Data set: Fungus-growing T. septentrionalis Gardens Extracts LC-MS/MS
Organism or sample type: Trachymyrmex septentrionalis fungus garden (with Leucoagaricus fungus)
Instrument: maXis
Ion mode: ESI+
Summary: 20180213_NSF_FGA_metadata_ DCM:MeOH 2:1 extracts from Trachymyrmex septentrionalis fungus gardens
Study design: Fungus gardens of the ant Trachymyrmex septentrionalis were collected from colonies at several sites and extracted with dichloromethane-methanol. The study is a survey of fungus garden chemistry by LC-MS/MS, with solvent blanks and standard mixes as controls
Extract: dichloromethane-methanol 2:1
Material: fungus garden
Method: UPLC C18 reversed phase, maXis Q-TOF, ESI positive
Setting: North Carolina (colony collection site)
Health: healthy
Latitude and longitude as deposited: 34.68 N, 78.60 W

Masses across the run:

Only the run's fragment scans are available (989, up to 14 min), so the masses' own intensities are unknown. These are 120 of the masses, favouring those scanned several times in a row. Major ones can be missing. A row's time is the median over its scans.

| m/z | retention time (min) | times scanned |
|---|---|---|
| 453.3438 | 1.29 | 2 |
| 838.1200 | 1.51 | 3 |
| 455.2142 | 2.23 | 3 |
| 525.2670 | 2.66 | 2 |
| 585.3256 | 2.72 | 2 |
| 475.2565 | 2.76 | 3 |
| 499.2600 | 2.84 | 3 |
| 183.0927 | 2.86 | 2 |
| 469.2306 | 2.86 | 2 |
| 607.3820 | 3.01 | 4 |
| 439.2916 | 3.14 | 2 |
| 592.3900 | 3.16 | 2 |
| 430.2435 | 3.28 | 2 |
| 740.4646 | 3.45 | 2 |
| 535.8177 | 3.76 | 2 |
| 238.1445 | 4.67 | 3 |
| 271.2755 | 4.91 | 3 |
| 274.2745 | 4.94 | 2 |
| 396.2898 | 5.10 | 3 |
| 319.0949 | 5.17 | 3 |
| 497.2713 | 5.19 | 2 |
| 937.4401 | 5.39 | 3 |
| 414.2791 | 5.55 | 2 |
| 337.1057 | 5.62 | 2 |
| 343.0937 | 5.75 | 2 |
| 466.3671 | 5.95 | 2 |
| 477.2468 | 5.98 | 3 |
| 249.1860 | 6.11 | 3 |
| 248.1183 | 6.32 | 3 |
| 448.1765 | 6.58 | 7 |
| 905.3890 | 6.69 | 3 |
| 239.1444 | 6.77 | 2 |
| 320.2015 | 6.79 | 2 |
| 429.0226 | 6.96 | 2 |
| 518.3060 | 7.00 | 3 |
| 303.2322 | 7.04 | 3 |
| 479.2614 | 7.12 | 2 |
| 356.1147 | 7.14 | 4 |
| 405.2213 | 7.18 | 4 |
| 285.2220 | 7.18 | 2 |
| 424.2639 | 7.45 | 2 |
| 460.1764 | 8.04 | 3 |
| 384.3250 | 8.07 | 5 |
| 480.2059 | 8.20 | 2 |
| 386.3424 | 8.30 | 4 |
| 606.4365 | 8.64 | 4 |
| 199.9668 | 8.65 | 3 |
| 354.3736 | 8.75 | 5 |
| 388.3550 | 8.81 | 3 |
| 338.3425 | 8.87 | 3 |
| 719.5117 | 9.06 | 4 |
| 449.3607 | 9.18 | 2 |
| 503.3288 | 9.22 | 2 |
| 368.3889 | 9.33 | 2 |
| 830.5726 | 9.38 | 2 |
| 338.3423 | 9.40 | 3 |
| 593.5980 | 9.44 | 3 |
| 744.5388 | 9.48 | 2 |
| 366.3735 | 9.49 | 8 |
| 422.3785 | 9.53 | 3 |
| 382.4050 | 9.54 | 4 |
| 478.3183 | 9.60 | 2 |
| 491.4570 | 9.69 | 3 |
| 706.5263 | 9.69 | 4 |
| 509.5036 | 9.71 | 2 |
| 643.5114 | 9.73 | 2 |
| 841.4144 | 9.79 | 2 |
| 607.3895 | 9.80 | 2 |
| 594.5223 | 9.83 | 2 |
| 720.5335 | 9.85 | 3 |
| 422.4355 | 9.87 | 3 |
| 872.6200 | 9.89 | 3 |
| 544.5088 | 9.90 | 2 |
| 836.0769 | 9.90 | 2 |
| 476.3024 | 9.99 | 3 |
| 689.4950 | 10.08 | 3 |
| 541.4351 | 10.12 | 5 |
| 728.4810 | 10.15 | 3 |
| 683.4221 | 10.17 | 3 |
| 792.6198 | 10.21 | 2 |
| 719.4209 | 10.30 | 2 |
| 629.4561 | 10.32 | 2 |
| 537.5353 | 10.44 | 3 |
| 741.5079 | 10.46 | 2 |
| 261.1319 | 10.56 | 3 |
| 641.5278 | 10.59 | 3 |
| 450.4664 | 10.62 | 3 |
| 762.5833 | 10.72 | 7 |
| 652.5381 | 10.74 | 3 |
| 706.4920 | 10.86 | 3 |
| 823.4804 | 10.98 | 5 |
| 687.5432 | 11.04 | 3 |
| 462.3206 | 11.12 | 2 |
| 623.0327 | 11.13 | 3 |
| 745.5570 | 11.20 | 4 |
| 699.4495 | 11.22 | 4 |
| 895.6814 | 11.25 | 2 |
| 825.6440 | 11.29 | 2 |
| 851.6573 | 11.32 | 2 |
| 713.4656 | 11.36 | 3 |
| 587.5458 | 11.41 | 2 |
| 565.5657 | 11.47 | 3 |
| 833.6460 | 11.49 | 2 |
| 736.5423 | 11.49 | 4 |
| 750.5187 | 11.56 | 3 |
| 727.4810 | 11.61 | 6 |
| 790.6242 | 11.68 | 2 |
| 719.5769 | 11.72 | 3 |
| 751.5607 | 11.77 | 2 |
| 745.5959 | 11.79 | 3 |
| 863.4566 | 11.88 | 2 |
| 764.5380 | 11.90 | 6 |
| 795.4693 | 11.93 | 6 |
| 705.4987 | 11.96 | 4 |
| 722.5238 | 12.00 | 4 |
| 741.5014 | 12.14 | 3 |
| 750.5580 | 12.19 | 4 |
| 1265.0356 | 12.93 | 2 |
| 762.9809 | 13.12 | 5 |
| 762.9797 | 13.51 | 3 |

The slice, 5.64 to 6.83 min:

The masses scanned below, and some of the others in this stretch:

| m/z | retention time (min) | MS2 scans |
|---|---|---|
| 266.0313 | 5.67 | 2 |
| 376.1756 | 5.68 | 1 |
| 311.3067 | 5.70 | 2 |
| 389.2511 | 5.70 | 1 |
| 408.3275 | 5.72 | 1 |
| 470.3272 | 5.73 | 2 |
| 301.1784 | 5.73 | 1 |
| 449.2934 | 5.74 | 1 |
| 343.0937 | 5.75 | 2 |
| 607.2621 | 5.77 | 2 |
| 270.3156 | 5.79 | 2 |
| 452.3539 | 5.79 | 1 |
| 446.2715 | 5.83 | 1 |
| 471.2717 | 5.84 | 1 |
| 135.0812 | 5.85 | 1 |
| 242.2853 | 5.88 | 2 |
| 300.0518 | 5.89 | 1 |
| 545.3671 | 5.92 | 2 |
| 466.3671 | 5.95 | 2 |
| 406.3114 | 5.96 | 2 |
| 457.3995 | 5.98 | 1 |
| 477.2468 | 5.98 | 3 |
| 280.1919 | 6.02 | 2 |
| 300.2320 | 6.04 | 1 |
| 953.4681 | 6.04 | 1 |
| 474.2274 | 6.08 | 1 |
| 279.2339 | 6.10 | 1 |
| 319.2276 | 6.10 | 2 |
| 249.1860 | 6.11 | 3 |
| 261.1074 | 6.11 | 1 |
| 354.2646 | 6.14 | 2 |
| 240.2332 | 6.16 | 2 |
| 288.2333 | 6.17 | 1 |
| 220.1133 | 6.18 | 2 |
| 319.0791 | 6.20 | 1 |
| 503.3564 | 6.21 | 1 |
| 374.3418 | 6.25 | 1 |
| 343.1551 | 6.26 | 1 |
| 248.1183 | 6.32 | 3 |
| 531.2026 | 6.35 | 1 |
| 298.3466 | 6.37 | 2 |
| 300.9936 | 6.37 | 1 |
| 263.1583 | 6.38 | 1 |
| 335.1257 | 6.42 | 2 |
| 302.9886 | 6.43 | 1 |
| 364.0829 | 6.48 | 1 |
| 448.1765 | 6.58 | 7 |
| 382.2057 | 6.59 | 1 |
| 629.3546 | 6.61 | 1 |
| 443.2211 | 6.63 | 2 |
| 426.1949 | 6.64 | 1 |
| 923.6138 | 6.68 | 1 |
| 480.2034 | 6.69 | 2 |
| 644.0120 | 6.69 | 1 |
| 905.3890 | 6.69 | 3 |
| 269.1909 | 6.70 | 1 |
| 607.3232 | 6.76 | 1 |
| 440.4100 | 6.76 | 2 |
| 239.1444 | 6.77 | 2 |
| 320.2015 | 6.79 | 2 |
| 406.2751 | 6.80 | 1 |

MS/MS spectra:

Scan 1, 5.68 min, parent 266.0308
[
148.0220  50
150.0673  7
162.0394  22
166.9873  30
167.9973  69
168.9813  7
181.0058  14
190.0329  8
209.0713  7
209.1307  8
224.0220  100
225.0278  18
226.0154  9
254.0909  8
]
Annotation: Losses from the precursor: C2H2O to 224.0220. Candidate ion formulas, none certain: C6H13NNaO7S+ 0.08.

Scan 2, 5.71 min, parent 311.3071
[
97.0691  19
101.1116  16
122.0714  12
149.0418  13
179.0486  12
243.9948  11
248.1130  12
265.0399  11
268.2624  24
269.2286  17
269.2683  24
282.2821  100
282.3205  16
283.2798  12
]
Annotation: Tentative composition C19H39N2O+. This scan alone may not settle the call. Much of the strong signal is not assigned to this ion.

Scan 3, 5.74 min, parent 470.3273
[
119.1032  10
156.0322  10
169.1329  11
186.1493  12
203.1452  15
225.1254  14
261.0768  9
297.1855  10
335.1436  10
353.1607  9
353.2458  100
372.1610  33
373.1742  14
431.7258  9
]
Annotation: Tentative composition C29H44NO4+.
Fragment ions: 353.2458 C24H33O2+ | 297.1855 C20H25O2+ | 186.1493 C10H20NO2+

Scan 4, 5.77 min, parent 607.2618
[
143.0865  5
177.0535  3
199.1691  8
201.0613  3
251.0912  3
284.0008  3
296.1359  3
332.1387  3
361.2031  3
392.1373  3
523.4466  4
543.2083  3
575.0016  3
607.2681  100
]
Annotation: By mass alone: 143.0865 C11H11+.

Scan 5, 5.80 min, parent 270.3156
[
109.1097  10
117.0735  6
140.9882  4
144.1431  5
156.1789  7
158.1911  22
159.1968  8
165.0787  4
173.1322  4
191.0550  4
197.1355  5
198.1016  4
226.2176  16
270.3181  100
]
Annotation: Tentative composition C18H40N+.

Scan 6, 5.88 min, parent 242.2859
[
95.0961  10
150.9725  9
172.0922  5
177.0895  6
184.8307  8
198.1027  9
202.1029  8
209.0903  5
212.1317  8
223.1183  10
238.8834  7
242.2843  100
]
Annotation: Tentative composition C16H36N+. This scan alone may not settle the call.

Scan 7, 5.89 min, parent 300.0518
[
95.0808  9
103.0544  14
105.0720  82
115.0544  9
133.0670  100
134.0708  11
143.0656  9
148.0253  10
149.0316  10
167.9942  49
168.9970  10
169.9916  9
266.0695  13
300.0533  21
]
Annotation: By mass alone: 115.0544 C9H7+, 103.0544 C8H7+.

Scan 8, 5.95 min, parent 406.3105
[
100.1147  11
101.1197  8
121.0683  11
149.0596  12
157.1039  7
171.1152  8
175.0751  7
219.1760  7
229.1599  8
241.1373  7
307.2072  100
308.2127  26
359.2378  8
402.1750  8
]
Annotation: Candidate ion formulas, none certain: C28H40NO+ 0.76; C21H45NO4P+ 0.09. The first would be C28H39NO as [M+H]+. Under C28H40NO+: assigned product ions: 307.2072 C22H27O+, 229.1599 C16H21O+, 219.1760 C15H23O+.

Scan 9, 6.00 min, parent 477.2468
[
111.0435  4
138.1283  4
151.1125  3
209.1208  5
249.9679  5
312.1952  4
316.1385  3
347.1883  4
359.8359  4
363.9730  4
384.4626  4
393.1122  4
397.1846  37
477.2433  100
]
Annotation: By mass alone: 151.1125 C10H15O+, 138.1283 C9H16N+.

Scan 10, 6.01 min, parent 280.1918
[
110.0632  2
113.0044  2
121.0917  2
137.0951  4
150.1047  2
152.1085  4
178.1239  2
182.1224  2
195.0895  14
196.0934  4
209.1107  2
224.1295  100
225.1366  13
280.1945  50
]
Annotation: Losses from the precursor: C4H8 to 224.1295. Candidate ion formulas, none certain: C16H26NO3+ 0.43. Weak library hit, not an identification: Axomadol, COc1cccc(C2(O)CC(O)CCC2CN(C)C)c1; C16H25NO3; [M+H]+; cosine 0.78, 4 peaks.

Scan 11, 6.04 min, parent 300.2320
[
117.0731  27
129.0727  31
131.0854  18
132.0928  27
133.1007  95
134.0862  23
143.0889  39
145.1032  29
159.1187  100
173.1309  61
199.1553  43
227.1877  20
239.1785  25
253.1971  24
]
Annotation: By mass alone: 131.0854 C10H11+.

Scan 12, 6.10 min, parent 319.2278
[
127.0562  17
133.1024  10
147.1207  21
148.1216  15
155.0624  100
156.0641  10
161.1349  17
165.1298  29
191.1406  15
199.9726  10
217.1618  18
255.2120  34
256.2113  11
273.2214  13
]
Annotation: Tentative composition C20H31O3+. Much of the strong signal is not assigned to this ion.

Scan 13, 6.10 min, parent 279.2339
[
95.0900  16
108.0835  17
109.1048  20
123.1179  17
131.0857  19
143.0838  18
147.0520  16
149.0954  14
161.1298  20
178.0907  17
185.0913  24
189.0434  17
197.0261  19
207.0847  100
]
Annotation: Tentative composition C18H31O2+. This scan alone may not settle the call. Much of the strong signal is not assigned to this ion.

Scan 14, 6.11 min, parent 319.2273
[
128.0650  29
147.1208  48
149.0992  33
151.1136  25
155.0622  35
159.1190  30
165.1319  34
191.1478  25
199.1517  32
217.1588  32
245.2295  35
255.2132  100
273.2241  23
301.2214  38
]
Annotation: Losses from the precursor: CH2O2 to 273.2241, CH2O2 + H2O to 255.2132. Candidate ion formulas, none certain: C17H35O3S+ 0.43.

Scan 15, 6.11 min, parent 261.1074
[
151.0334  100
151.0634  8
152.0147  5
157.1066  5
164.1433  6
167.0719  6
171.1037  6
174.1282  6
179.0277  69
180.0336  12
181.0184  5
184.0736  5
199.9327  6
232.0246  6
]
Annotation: Likely formula C14H16N2OS ([M+H]+, ion C14H17N2OS+). This scan alone may not settle the call.
Fragment ions: 179.0277 C8H7N2OS+ | 174.1282 C12H16N+ | 151.0334 C7H7N2S+

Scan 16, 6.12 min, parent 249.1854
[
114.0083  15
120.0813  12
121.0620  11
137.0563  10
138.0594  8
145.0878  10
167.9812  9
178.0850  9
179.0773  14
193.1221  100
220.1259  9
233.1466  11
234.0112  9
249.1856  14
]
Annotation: Losses from the precursor: C4H8 to 193.1221.

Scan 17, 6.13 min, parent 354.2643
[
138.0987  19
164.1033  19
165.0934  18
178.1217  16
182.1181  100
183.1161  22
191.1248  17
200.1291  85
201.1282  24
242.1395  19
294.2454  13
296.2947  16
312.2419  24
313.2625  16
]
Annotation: Composition C20H36NO4+; not identified further.
Fragment ions: 242.1395 C12H20NO4+ | 200.1291 C10H18NO3+ | 183.1161 C14H15+ | 182.1181 C10H16NO2+ | 178.1217 C11H16NO+

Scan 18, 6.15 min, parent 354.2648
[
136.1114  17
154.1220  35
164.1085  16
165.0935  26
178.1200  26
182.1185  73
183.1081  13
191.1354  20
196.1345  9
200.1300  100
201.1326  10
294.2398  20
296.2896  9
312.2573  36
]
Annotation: Tentative composition C20H36NO4+.

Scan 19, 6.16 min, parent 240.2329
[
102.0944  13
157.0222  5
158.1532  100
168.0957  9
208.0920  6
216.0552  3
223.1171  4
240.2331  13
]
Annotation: Tentative composition C15H30NO+.
Fragment ions: 240.2331 C15H30NO+ precursor | 158.1532 C9H20NO+

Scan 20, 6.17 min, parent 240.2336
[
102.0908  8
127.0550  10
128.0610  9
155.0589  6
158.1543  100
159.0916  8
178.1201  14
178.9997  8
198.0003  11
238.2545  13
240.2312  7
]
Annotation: Tentative composition C15H30NO+. This scan alone may not settle the call.
Fragment ions: 240.2312 C15H30NO+ precursor | 158.1543 C9H20NO+ | 102.0908 C5H12NO+

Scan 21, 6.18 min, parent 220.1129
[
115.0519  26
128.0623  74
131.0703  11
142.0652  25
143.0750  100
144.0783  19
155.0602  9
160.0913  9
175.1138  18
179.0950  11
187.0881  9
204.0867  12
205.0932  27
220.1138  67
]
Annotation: Composition C16H14N+; not identified further. This scan alone may not settle the call. Much of the strong signal is not assigned to this ion.

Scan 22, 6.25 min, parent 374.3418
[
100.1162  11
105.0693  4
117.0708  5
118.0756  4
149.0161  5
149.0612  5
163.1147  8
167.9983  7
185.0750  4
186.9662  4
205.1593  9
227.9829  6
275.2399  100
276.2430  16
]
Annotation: Tentative composition C25H44NO+. Much of the strong signal is not assigned to this ion.

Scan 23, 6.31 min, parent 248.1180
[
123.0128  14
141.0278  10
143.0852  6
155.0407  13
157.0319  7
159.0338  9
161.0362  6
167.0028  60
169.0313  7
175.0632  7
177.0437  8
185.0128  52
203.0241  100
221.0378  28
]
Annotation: By mass alone: 143.0852 C11H11+.

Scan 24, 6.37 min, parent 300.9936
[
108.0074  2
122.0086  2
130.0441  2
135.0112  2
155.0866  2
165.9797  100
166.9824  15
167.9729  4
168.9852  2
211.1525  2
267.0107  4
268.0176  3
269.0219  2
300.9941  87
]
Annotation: Tentative composition C14H9N2S3+. This scan alone may not settle the call.

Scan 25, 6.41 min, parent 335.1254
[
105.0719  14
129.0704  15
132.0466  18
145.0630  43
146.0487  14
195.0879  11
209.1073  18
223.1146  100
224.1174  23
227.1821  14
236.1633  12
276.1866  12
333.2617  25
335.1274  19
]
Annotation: Losses from the precursor: C8H13NO5 to 132.0466. By mass alone: 129.0704 C10H9+.

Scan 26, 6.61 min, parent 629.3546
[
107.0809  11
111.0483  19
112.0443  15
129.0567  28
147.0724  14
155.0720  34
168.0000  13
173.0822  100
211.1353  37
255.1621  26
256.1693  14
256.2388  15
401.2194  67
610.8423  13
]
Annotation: By mass alone: 107.0809 C3H11N2O2+.

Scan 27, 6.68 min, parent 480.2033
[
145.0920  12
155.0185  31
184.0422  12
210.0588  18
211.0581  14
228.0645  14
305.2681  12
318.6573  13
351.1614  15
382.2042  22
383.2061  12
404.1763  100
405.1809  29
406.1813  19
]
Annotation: Losses from the precursor: C5H7NO3 to 351.1614. Candidate ion formulas, none certain: C24H34NO7S+ 0.17.

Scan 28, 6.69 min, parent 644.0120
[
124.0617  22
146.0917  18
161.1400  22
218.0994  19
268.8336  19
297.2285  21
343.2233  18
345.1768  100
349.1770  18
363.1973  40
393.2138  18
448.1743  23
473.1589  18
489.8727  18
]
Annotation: By mass alone: 161.1400 C6H17N4O+, 146.0917 C5H12N3O2+.

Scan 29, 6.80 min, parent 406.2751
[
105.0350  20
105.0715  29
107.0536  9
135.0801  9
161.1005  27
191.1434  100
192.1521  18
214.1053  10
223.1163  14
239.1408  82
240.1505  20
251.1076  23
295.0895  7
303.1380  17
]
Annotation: Tentative composition C27H36NO2+. This scan alone may not settle the call.

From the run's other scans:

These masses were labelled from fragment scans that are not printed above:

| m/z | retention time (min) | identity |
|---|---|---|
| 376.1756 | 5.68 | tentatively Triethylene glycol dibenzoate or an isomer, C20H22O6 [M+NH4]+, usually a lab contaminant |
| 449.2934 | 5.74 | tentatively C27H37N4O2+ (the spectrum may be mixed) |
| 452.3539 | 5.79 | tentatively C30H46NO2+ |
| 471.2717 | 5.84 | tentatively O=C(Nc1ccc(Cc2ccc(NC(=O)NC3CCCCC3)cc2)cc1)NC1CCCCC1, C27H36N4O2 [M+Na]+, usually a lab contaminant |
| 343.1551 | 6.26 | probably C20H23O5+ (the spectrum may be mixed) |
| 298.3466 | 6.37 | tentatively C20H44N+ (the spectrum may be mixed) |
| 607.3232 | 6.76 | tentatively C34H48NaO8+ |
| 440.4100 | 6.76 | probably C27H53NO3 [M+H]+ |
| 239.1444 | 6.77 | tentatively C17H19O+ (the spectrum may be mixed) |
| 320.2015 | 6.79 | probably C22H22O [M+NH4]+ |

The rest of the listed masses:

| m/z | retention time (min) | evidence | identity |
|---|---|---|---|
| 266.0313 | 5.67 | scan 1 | unlabelled |
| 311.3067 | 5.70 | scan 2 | tentatively C19H39N2O+ (the spectrum may be mixed) |
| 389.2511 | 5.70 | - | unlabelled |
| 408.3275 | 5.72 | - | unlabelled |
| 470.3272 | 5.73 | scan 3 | tentatively C29H44NO4+ |
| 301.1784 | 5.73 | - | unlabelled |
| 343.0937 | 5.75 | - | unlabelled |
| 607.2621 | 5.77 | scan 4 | unlabelled |
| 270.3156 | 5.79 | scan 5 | tentatively C18H40N+ |
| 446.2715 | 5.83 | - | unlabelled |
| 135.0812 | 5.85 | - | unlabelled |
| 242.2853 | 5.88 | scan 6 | tentatively C16H36N+ |
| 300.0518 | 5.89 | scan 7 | unlabelled |
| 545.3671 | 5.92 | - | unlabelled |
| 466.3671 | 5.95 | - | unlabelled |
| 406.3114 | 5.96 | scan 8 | unlabelled |
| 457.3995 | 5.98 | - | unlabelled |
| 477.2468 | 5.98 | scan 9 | unlabelled |
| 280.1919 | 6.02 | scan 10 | unlabelled |
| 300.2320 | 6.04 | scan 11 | unlabelled |
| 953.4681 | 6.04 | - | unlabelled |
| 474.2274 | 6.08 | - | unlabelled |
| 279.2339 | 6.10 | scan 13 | tentatively C18H31O2+ (the spectrum may be mixed) |
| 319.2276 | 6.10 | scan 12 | tentatively C20H31O3+ (the spectrum may be mixed) |
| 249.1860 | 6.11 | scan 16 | unlabelled |
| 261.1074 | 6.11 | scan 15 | probably C14H16N2OS [M+H]+ |
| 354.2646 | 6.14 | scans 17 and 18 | C20H36NO4+ |
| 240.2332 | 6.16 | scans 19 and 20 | tentatively C15H30NO+ |
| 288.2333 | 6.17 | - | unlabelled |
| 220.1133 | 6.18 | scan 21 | probably C16H14N+ (the spectrum may be mixed) |
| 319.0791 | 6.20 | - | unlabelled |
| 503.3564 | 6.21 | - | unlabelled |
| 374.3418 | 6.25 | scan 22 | tentatively C25H44NO+ (the spectrum may be mixed) |
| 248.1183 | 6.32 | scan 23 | unlabelled |
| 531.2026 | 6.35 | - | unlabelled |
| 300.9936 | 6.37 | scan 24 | tentatively C14H9N2S3+ |
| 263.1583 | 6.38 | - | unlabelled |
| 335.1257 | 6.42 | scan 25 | unlabelled |
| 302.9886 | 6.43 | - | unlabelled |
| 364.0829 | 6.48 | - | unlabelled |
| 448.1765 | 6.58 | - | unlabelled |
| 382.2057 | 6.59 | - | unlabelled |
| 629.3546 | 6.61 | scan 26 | unlabelled |
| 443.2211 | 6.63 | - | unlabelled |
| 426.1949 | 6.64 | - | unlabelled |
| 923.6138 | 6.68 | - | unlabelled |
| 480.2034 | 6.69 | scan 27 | unlabelled |
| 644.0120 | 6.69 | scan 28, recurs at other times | unlabelled (perhaps background, or a peak's tail) |
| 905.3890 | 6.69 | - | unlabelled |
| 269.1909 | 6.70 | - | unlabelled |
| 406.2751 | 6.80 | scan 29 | tentatively C27H36NO2+ |